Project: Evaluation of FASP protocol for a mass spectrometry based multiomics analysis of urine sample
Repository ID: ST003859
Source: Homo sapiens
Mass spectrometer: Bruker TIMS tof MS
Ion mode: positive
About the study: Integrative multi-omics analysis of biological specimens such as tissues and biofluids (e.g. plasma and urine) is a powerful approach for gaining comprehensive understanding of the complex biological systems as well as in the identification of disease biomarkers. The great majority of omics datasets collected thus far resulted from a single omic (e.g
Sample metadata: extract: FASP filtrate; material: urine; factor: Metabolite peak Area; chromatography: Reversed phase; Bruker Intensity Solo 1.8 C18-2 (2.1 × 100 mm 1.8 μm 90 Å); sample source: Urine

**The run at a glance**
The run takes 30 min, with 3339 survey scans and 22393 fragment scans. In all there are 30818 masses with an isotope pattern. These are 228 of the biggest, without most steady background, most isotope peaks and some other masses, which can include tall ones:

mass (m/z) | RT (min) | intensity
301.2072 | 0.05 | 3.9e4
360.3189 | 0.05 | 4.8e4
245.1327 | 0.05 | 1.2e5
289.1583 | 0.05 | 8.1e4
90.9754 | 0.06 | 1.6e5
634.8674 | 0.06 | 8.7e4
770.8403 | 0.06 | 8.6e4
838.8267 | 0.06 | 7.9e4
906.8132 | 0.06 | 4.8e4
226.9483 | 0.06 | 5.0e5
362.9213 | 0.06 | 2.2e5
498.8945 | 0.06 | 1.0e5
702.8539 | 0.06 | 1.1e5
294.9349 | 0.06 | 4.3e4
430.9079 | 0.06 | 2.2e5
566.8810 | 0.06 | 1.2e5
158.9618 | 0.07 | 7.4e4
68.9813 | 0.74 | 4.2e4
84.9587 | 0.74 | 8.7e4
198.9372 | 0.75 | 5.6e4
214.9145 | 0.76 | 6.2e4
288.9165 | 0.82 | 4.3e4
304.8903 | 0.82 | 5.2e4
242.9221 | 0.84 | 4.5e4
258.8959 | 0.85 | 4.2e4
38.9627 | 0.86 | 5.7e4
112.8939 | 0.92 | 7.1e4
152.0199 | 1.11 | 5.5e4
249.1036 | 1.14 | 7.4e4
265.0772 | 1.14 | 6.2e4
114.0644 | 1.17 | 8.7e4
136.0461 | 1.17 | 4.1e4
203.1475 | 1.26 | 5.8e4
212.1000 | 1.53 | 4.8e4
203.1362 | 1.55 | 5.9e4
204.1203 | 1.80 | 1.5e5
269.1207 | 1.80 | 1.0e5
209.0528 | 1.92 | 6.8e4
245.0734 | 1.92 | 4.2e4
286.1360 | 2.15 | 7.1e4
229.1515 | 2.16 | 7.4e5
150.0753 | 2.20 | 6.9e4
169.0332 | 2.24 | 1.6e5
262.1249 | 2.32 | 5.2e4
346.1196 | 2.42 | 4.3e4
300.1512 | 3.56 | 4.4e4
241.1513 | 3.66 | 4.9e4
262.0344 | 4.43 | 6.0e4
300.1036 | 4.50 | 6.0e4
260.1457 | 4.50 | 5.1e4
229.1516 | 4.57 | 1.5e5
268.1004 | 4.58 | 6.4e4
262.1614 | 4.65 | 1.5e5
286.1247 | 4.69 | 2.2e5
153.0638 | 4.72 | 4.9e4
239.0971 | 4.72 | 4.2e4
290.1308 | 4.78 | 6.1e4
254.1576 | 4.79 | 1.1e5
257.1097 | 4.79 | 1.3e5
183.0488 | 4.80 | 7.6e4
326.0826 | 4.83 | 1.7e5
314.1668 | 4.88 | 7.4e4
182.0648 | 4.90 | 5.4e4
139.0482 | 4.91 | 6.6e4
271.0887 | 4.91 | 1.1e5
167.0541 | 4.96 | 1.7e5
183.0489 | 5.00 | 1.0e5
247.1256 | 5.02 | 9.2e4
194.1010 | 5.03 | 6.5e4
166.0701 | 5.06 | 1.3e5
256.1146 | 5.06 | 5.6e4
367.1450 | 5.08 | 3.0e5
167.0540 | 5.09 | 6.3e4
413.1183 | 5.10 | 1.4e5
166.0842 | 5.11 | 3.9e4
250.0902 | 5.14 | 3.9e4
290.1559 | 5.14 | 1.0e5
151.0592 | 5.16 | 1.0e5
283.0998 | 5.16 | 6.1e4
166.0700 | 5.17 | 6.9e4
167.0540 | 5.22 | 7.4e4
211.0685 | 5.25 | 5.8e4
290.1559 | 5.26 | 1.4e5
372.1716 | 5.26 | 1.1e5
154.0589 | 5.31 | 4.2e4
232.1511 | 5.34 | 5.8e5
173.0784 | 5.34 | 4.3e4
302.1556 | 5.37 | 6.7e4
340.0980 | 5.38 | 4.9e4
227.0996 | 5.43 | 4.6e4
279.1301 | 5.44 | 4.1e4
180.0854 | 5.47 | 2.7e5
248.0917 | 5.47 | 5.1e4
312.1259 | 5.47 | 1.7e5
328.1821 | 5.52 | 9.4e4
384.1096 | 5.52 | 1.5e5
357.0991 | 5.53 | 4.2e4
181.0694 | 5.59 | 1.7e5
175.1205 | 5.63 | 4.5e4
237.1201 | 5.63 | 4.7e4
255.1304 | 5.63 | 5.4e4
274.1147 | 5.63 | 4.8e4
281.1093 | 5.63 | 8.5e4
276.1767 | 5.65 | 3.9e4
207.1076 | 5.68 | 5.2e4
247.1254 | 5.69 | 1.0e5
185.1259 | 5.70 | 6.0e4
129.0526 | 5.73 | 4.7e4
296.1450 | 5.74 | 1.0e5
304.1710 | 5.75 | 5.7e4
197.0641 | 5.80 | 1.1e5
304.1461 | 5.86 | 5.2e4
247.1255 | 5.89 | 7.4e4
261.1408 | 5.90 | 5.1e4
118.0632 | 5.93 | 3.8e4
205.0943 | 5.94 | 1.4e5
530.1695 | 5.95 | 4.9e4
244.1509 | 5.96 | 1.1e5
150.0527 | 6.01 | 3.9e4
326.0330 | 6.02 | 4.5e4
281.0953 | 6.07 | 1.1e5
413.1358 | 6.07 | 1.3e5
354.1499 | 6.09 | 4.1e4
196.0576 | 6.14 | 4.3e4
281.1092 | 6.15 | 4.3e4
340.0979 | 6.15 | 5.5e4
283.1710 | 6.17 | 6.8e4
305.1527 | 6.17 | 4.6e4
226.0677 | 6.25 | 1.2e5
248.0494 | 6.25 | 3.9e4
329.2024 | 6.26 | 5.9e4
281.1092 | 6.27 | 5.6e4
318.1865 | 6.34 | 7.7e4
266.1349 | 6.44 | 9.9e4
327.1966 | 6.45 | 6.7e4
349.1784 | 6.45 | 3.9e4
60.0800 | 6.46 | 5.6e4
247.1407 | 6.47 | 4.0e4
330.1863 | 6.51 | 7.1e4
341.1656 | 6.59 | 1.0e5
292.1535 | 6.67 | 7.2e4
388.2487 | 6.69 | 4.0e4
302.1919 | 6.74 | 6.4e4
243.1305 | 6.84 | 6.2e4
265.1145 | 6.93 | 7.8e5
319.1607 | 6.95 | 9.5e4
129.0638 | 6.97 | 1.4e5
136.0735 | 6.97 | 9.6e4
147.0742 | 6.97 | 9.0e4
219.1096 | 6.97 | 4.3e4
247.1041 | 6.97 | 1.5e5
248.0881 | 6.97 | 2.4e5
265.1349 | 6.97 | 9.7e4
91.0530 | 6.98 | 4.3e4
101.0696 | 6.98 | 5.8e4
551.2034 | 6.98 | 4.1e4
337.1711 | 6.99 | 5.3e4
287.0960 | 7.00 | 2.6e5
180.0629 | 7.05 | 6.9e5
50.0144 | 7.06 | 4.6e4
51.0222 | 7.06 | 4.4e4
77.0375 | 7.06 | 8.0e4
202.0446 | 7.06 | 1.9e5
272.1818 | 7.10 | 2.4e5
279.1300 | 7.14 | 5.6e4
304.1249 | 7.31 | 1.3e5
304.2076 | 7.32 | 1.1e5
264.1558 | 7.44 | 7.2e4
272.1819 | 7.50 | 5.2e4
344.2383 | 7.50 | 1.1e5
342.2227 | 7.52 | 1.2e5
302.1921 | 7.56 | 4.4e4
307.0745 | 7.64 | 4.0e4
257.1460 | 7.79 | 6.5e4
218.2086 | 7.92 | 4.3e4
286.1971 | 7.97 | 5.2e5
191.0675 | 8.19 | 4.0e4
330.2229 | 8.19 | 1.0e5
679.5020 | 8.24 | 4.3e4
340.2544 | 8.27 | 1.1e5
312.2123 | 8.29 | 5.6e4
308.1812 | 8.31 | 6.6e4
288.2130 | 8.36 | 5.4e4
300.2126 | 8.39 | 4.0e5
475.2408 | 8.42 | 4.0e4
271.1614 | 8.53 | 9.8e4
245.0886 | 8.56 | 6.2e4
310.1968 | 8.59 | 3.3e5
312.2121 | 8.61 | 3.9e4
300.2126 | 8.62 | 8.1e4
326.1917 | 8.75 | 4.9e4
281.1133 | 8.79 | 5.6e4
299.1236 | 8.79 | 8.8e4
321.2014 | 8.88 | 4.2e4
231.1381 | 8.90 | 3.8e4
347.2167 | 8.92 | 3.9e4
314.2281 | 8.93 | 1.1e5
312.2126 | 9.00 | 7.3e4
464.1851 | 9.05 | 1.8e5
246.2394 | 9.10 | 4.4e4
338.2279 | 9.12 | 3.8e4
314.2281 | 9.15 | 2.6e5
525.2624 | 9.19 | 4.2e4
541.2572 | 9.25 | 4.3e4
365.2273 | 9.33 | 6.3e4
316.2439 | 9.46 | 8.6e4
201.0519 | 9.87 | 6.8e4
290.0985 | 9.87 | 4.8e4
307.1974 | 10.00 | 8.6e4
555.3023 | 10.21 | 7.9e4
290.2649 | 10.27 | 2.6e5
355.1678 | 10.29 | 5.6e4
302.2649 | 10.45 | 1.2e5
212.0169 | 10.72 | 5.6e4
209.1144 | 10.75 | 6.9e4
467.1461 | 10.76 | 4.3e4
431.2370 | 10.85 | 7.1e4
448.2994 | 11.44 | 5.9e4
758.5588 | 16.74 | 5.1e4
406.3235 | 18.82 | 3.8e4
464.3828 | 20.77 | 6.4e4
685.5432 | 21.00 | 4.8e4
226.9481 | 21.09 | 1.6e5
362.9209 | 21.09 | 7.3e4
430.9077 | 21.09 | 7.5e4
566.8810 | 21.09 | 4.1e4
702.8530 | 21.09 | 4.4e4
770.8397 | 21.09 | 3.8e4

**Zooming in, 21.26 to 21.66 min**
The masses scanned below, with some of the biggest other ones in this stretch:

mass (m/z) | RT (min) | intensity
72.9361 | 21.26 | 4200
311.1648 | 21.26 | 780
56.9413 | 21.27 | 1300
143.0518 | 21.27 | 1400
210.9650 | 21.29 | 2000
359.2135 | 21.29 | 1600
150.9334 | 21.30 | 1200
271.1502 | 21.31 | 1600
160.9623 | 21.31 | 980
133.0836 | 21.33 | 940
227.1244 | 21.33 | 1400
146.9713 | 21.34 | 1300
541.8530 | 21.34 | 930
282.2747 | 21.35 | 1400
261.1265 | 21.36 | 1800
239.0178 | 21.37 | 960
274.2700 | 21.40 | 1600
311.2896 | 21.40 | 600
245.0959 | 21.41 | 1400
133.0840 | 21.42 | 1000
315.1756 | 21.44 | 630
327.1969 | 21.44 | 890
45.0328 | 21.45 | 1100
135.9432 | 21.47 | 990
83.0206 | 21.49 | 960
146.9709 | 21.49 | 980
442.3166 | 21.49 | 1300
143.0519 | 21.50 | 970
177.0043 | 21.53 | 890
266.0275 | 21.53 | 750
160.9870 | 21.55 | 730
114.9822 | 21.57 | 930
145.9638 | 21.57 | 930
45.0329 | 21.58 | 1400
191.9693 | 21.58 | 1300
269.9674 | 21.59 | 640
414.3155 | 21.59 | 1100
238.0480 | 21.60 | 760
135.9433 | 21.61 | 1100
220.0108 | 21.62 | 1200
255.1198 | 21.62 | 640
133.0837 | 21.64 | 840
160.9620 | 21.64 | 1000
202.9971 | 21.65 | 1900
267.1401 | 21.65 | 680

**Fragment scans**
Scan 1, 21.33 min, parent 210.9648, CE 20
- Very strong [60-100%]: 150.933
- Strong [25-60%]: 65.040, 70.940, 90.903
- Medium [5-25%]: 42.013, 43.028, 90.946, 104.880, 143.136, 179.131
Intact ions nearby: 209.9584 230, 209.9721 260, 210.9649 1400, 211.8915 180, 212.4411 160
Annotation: Likely inorganic or metal-containing ion.

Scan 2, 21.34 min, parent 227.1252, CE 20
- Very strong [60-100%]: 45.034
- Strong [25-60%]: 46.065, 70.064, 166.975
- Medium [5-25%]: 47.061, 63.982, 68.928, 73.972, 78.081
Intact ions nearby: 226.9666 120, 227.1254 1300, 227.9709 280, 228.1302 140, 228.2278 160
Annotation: Small ions: 70.064 C4H8N+, 46.065 C2H8N+, 45.034 C2H5O+.

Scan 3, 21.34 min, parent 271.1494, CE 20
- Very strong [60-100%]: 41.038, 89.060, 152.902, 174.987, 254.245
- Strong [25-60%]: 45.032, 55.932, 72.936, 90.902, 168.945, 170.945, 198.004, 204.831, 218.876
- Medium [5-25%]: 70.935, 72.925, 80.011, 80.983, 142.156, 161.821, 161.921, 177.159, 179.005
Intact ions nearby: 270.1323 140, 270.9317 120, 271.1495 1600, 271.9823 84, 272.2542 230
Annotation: Small ions: 89.060 C4H9O2+, 45.032 C2H5O+, 41.038 C3H5+.

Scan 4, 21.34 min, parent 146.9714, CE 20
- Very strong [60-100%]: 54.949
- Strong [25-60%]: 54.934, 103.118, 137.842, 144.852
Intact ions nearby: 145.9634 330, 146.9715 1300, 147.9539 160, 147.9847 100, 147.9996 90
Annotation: Likely inorganic or metal-containing ion.

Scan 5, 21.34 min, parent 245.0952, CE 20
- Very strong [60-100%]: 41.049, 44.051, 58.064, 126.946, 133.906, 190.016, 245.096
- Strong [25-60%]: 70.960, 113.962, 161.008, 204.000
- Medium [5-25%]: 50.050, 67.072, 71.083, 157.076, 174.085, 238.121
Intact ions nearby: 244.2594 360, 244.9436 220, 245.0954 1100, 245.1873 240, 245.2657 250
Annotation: Small ions: 71.083 C5H11+, 58.064 C3H8N+. The spectrum may be mixed.

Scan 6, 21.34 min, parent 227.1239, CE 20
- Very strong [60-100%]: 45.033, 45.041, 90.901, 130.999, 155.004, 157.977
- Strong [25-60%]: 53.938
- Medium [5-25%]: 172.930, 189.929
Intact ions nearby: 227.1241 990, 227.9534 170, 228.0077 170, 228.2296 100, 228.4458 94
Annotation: Best ion formula, uncertain: C12H19O4+. A better scan would help confirm this. Much of the strong signal is not assigned to this ion.

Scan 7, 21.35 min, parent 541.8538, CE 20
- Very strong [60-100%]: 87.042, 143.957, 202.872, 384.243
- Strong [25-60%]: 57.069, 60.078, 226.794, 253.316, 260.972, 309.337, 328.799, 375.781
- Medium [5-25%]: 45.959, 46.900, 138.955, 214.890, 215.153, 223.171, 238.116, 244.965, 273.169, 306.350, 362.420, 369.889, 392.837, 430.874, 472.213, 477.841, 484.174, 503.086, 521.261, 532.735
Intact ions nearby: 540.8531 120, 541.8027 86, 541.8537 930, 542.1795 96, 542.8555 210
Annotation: Neutral losses: CH2O2 + H2O to 477.841. Small ions: 87.042 C4H7O2+, 57.069 C4H9+.

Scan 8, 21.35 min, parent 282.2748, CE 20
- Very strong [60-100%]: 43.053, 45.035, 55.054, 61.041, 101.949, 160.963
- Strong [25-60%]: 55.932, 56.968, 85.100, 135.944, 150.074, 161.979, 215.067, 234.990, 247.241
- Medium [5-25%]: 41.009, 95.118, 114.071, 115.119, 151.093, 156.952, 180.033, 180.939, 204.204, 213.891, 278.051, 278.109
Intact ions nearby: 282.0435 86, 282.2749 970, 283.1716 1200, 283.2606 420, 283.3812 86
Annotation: Best ion formula, uncertain: C18H36NO+. A better scan would help confirm this. Much of the strong signal is not assigned to this ion.

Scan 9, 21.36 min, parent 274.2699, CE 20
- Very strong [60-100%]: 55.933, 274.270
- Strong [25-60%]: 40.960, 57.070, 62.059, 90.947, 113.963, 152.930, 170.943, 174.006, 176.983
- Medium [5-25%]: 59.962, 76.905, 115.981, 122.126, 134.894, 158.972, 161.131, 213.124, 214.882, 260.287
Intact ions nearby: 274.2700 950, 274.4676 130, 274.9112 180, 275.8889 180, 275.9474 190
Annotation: Best ion formula, uncertain: C16H36NO2+. A better scan would help confirm this. Much of the strong signal is not assigned to this ion. The spectrum may be mixed.

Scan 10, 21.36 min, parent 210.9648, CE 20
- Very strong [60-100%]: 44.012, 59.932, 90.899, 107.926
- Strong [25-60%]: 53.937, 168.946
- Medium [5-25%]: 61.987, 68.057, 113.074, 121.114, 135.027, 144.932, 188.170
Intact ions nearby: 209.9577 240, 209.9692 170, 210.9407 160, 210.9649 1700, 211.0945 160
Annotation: Likely inorganic or metal-containing ion.

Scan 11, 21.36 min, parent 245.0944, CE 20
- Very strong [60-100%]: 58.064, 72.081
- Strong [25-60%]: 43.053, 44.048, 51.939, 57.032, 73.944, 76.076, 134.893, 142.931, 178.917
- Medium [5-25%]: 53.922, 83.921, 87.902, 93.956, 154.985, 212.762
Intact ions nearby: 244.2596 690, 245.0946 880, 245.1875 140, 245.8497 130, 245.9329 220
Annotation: Small ions: 76.076 C3H10NO+, 72.081 C4H10N+, 58.064 C3H8N+, 57.032 C3H5O+, 44.048 C2H6N+, 43.053 C3H7+. Tentative formulas, best first: C10H17N2O3S+, score 0.18. The spectrum may be mixed.

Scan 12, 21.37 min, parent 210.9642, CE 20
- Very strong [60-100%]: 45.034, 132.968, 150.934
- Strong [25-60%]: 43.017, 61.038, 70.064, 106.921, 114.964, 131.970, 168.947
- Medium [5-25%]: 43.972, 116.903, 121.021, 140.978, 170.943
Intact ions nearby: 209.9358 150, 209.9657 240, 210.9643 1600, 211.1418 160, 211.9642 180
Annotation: Likely inorganic or metal-containing ion.

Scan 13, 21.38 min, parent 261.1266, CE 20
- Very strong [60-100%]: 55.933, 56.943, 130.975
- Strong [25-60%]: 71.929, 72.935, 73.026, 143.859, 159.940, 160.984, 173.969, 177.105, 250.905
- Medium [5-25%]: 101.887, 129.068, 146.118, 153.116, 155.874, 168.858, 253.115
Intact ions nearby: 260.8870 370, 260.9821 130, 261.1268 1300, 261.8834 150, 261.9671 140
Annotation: Best ion formula, uncertain: C10H22NaO6+. This ion alone may not settle the call. Much of the strong signal is not assigned to this ion.

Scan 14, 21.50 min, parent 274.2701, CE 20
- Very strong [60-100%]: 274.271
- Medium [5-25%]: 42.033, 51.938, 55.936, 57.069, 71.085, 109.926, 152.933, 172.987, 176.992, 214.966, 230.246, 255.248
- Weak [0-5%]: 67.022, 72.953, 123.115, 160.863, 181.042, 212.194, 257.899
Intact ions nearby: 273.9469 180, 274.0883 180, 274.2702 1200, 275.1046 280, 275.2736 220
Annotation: Best ion formula, uncertain: C16H36NO2+. A better scan would help confirm this.

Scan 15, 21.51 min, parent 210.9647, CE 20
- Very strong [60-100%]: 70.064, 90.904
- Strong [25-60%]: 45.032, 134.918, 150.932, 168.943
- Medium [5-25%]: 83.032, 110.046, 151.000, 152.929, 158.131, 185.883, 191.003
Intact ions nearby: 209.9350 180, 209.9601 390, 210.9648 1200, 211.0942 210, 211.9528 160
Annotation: Not annotated.

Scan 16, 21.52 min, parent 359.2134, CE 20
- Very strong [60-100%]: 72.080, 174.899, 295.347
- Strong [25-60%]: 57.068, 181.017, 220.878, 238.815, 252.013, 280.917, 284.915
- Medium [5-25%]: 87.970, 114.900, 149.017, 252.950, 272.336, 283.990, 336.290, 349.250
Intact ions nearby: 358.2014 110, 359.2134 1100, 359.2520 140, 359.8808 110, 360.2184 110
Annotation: Small ions: 72.080 C4H10N+, 57.068 C4H9+.

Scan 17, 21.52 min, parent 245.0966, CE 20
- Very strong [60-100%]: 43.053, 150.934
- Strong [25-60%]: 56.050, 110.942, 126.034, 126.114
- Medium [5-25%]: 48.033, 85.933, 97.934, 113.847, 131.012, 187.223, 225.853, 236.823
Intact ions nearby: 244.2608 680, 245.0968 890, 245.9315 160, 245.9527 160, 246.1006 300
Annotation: Small ions: 56.050 C3H6N+, 43.053 C3H7+.

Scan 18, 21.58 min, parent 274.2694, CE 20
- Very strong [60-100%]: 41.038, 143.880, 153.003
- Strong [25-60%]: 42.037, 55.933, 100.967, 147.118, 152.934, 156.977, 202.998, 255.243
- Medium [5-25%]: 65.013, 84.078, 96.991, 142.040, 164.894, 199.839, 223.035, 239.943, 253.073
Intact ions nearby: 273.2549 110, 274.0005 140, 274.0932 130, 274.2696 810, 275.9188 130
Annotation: Best ion formula, uncertain: C16H36NO2+. A better scan would help confirm this. Much of the strong signal is not assigned to this ion. The spectrum may be mixed.

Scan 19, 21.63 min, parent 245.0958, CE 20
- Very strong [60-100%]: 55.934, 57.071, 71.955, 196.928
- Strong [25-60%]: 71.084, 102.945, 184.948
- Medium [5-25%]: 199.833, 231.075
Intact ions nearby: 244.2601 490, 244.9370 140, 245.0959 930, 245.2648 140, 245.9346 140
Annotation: Small ions: 71.084 C5H11+, 57.071 C4H9+. The spectrum may be mixed.

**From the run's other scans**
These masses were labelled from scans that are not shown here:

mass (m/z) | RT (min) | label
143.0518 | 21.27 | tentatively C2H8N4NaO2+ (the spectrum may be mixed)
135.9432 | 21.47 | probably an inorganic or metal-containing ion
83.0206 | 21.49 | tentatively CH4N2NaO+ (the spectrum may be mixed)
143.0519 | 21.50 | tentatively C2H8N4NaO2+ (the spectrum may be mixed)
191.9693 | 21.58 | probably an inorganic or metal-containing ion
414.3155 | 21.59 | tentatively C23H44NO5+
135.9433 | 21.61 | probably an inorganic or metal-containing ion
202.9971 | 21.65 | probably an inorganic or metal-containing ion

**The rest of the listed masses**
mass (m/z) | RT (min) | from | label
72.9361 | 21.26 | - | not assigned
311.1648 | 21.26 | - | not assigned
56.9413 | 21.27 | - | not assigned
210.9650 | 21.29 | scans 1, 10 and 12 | probably an inorganic or metal-containing ion
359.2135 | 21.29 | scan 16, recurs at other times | not assigned (perhaps background, or a peak's tail)
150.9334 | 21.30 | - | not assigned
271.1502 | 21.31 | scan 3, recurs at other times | not assigned (perhaps background, or a peak's tail)
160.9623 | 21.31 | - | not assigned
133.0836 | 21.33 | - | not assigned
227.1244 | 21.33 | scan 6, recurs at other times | tentatively C12H19O4+ (the spectrum may be mixed) (perhaps background, or a peak's tail)
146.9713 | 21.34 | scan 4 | probably an inorganic or metal-containing ion
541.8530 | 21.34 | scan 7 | not assigned
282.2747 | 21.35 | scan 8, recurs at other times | tentatively C18H36NO+ (the spectrum may be mixed) (perhaps background, or a peak's tail)
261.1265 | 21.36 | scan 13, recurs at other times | tentatively C10H22NaO6+ (the spectrum may be mixed) (perhaps background, or a peak's tail)
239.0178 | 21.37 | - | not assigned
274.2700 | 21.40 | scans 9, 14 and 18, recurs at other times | tentatively C16H36NO2+ (the spectrum may be mixed) (perhaps background, or a peak's tail)
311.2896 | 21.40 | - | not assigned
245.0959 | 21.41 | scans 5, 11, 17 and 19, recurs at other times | not assigned (perhaps background, or a peak's tail)
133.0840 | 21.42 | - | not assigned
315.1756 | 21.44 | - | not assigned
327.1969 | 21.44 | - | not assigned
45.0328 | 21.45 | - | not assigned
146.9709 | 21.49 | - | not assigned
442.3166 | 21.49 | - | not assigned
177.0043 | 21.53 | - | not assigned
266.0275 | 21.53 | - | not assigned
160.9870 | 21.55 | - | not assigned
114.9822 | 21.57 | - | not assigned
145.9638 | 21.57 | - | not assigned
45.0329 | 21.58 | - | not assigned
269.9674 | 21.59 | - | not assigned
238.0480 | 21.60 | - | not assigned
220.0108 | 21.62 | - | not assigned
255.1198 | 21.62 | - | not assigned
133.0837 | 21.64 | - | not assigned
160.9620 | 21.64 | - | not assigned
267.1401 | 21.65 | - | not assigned